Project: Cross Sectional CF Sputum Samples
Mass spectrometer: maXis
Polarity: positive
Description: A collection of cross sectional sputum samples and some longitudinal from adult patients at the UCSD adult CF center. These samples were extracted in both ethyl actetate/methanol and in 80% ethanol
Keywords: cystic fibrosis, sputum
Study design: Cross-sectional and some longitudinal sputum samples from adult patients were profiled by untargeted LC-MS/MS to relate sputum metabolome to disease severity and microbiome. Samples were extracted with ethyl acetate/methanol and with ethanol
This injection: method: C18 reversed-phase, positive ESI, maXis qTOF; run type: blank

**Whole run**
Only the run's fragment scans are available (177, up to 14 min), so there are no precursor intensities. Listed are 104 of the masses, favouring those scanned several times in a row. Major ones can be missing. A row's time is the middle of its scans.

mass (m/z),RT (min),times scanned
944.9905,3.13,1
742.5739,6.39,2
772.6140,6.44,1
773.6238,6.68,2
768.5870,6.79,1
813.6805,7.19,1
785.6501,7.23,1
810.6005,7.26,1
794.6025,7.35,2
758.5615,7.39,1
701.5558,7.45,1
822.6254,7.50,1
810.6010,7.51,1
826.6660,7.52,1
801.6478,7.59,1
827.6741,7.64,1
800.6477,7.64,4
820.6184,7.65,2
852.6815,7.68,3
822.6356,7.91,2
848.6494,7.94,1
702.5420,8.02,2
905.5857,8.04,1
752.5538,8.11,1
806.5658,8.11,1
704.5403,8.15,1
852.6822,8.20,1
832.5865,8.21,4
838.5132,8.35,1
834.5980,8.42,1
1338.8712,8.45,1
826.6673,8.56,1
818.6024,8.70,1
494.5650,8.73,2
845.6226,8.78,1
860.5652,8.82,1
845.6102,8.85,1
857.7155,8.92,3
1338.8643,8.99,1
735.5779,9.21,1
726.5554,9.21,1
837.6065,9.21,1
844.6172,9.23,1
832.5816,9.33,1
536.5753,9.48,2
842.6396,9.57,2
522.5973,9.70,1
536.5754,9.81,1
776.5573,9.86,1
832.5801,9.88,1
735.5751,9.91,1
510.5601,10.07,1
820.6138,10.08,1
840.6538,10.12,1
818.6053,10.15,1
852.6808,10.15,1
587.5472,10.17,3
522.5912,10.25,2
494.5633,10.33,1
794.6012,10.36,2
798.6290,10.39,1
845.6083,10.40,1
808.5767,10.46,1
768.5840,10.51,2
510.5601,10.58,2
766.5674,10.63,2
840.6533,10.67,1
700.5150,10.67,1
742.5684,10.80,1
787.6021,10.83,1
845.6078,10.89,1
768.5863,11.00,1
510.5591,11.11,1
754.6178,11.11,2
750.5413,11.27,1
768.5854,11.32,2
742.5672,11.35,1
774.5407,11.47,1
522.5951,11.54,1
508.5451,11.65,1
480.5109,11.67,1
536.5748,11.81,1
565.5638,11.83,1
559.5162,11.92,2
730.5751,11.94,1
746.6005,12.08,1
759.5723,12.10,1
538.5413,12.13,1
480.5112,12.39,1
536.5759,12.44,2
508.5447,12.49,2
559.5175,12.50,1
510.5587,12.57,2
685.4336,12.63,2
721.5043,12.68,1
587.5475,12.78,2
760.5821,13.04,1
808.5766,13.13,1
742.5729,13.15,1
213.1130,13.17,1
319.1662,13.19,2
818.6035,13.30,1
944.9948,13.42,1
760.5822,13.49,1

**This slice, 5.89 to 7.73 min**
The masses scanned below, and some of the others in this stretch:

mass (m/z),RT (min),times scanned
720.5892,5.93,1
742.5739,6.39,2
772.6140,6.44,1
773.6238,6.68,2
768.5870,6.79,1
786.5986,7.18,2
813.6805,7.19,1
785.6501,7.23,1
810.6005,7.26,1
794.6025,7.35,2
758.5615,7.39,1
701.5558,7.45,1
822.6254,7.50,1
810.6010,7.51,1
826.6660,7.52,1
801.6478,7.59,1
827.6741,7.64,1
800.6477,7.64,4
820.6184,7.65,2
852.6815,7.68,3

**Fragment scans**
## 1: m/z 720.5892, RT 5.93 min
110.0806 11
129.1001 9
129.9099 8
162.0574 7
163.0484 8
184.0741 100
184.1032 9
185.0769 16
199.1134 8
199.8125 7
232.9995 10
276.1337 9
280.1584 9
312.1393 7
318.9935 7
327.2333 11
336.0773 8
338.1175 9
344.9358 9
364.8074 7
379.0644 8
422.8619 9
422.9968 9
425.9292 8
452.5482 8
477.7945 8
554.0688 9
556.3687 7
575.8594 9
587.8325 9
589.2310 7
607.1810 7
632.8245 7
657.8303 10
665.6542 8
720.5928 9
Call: ether phosphatidylcholine; PC O-32:0; C40H82NO7P; [M+H]+.
Peaks: 327.2333 C22H31O2+; 720.5928 C40H83NO7P+ precursor

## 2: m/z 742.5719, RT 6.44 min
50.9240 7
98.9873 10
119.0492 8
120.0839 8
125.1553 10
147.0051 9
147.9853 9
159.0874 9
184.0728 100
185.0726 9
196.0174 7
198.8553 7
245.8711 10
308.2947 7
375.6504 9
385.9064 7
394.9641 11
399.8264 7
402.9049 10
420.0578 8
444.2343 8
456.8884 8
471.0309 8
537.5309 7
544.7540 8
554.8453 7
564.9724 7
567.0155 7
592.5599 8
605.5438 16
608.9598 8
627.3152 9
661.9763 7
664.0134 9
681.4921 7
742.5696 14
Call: ether phosphatidylcholine; PC O-34:3; C42H80NO7P; [M+H]+. Sum composition; the individual chains are not resolved.
Peaks: 119.0492 C8H7O+; 147.0051 CH8O6P+; 308.2947 C20H38NO+; 742.5696 C42H81NO7P+ precursor

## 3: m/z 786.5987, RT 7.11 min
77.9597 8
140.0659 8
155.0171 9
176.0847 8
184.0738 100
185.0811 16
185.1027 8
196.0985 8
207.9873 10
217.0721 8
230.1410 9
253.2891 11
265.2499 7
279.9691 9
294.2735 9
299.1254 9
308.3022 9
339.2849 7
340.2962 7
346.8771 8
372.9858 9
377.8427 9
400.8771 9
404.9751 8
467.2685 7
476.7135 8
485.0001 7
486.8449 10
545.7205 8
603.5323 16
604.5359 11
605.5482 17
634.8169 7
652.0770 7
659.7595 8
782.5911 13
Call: Level 3: PC 36:2 | C44H84NO8P | [M+H]+.
Peaks: 253.2891 C18H37+; 299.1254 C11H24O7P+; 603.5323 C39H71O4+; 605.5482 C39H73O4+

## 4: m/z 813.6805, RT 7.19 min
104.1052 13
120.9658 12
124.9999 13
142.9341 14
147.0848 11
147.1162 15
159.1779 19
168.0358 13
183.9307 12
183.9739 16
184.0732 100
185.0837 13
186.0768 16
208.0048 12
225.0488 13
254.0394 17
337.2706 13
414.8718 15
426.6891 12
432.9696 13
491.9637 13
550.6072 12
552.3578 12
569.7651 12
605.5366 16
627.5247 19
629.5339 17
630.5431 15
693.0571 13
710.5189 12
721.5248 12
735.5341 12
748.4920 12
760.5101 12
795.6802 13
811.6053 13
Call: SM 42:2;O2, C47H93N2O6P, [M+H]+; sphingomyelin by its class-specific fragments.
Peaks: 124.9999 C2H6O4P+; 147.1162 C11H15+; 605.5366 C34H74N2O4P+; 627.5247 C36H72N2O4P+; 629.5339 C36H74N2O4P+

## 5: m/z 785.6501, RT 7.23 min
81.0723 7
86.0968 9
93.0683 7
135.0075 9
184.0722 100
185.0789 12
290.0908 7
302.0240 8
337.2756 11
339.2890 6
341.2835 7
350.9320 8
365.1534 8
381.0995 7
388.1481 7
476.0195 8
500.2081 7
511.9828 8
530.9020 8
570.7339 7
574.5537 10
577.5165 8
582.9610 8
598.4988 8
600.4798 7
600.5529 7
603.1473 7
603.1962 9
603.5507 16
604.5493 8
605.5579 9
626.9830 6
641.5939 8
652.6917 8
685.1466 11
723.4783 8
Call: Level 3: SM 40:2;O2 | C45H89N2O6P | [M+H]+. Only the total of carbons and double bonds is known.
Peaks: 86.0968 C5H12N+; 339.2890 C21H39O3+; 341.2835 C24H37O+; 574.5537 C38H72NO2+; 598.4988 C35H69NO4P+; 605.5579 C38H73N2O3+

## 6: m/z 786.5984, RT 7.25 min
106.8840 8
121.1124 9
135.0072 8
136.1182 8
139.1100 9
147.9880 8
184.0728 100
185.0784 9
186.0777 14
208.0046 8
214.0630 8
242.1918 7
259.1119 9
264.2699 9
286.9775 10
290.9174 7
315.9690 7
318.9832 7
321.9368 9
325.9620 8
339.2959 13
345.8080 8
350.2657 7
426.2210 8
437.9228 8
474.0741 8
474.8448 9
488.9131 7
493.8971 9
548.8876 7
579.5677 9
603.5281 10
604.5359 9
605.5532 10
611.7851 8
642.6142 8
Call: PC 36:2, C44H84NO8P, [M+H]+; phosphatidylcholine by its class-specific fragments.
Peaks: 214.0630 C9H13NO3P+; 242.1918 C17H24N+; 259.1119 C19H15O+; 264.2699 C18H34N+; 579.5677 C38H75O3+

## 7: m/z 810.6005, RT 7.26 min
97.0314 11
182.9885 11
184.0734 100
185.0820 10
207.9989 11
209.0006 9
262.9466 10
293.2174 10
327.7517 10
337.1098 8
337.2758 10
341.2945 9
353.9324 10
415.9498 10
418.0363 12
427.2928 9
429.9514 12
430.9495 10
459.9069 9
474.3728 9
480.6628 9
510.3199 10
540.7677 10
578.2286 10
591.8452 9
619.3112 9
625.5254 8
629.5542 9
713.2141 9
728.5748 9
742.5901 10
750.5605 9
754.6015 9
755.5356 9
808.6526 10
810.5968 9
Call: Lipid: PC 38:4 (C46H84NO8P, [M+H]+).
Peaks: 209.0006 C9H6O4P+; 474.3728 C26H53NO4P+; 510.3199 C24H49NO8P+; 728.5748 C45H79NO4P+; 810.5968 C46H85NO8P+ precursor

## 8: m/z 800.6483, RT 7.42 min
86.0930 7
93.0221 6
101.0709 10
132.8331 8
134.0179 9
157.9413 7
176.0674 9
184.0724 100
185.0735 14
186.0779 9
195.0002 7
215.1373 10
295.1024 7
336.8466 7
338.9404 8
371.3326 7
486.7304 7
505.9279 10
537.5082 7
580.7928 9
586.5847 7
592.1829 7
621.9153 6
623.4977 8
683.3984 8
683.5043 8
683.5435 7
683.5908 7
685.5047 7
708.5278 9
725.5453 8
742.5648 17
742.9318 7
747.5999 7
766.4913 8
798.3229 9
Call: Level 3: PC O-38:2 | C46H90NO7P | [M+H]+.
Peaks: 371.3326 C26H43O+; 623.4977 C34H72O7P+; 747.5999 C46H84O5P+

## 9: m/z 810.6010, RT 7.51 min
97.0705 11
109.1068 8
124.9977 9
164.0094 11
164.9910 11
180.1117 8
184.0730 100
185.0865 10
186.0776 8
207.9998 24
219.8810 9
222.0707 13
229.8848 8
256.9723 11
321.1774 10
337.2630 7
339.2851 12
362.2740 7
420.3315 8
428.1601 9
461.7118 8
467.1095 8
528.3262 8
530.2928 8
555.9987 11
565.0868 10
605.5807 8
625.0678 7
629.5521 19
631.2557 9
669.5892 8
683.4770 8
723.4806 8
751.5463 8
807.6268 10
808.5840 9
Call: Composition C46H85NO8P+; not identified further.
Peaks: 207.9998 C5H7NO6P+; 629.5521 C41H73O4+

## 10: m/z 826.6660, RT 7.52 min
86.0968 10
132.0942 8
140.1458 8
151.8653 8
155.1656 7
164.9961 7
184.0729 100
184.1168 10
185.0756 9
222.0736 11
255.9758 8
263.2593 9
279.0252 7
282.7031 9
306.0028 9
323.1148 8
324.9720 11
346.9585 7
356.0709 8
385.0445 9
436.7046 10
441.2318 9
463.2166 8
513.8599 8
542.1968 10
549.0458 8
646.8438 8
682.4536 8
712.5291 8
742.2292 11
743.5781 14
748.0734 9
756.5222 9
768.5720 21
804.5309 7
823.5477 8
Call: Lipid: PC O-40:3 (C48H92NO7P, [M+H]+).
Peaks: 86.0968 C5H12N+; 712.5291 C40H75NO7P+

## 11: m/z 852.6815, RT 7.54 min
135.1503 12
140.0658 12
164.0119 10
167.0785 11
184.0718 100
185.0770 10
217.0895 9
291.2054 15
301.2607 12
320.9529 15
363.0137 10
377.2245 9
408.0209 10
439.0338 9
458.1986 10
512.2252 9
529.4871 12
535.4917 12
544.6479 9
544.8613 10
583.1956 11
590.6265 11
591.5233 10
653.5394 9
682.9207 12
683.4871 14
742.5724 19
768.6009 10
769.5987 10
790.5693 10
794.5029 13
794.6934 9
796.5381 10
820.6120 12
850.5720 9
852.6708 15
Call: Level 3: PC O-42:4 | C50H94NO7P | [M+H]+.
Peaks: 590.6265 C40H80NO+; 683.4871 C38H70NO7P+•; 742.5724 C42H81NO7P+; 768.6009 C48H83NO4P+; 769.5987 C44H84NO7P+•

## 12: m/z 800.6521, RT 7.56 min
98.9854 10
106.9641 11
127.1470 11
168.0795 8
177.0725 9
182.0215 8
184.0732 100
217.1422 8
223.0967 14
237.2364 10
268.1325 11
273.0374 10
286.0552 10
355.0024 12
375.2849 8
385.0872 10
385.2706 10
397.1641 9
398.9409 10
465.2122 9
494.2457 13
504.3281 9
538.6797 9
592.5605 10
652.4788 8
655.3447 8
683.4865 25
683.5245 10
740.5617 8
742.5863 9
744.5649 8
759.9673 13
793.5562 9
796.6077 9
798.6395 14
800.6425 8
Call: ether phosphatidylcholine; PC O-38:2; C46H90NO7P; [M+H]+.
Peaks: 127.1470 C9H19+; 182.0215 C4H9NO5P+; 217.1422 C11H21O4+; 223.0967 C12H15O4+; 385.2706 C18H42O6P+

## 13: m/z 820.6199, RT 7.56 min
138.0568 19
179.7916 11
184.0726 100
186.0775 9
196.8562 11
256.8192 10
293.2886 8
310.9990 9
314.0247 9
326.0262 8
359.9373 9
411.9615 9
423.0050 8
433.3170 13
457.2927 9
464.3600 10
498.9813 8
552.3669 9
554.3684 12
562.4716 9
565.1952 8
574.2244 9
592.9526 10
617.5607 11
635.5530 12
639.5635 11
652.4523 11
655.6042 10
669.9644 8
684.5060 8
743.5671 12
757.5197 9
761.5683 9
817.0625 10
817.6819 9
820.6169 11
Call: Level 3: PC O-40:6 | C48H86NO7P | [M+H]+. Sum composition; the individual chains are not resolved.
Peaks: 617.5607 C37H78O4P+; 655.6042 C44H79O3+; 820.6169 C48H87NO7P+ precursor

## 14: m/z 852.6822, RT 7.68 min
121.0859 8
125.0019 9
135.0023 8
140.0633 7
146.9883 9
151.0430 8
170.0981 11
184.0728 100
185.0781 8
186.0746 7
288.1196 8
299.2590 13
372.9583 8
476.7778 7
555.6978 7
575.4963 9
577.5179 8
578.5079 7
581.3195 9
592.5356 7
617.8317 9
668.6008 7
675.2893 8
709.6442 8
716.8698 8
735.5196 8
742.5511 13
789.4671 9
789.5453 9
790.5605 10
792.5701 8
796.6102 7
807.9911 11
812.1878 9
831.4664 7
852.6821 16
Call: [M+H]+ of PC O-42:4, C50H94NO7P (rule-based lipid annotation). Sum composition; the individual chains are not resolved.
Peaks: 121.0859 C5H13O3+; 288.1196 C9H23NO7P+; 299.2590 C18H35O3+; 577.5179 C37H69O4+; 668.6008 C44H78NO3+; 852.6821 C50H95NO7P+ precursor

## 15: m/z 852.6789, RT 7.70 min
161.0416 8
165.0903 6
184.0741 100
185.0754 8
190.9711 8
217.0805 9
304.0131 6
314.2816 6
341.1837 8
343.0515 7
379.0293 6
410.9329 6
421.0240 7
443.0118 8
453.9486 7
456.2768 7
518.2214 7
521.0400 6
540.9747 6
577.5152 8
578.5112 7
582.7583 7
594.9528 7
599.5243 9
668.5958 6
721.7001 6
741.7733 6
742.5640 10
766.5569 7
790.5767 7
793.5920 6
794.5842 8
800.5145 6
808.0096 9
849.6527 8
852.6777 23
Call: ether phosphatidylcholine; PC O-42:4; C50H94NO7P; [M+H]+. Only the total of carbons and double bonds is known.
Peaks: 165.0903 C10H13O2+; 577.5152 C37H69O4+; 578.5112 C36H68NO4+; 668.5958 C44H78NO3+; 852.6777 C50H95NO7P+ precursor

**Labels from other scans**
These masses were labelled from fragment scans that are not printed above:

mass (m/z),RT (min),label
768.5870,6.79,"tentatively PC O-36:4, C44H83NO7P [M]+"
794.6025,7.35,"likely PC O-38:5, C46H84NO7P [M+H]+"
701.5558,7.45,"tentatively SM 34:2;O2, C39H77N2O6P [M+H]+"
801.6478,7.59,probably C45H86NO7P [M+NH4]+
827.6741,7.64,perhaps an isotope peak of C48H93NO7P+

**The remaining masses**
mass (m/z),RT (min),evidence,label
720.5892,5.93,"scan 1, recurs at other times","PC O-32:0, C40H82NO7P [M+H]+ (perhaps background, or a peak's tail)"
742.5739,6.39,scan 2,"PC O-34:3, C42H80NO7P [M+H]+"
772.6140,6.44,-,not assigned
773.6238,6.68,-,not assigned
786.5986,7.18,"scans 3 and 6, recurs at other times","PC 36:2, C44H84NO8P [M+H]+ (perhaps background, or a peak's tail)"
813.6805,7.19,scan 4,"SM 42:2;O2, C47H93N2O6P [M+H]+"
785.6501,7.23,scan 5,"SM 40:2;O2, C45H89N2O6P [M+H]+"
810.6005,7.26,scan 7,"PC 38:4, C46H84NO8P [M+H]+"
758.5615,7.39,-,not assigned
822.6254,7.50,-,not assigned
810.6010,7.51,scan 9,C46H85NO8P+
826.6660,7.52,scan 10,"PC O-40:3, C48H92NO7P [M+H]+"
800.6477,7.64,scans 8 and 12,"PC O-38:2, C46H90NO7P [M+H]+"
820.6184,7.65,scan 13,"PC O-40:6, C48H86NO7P [M+H]+"
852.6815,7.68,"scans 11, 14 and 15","PC O-42:4, C50H94NO7P [M+H]+"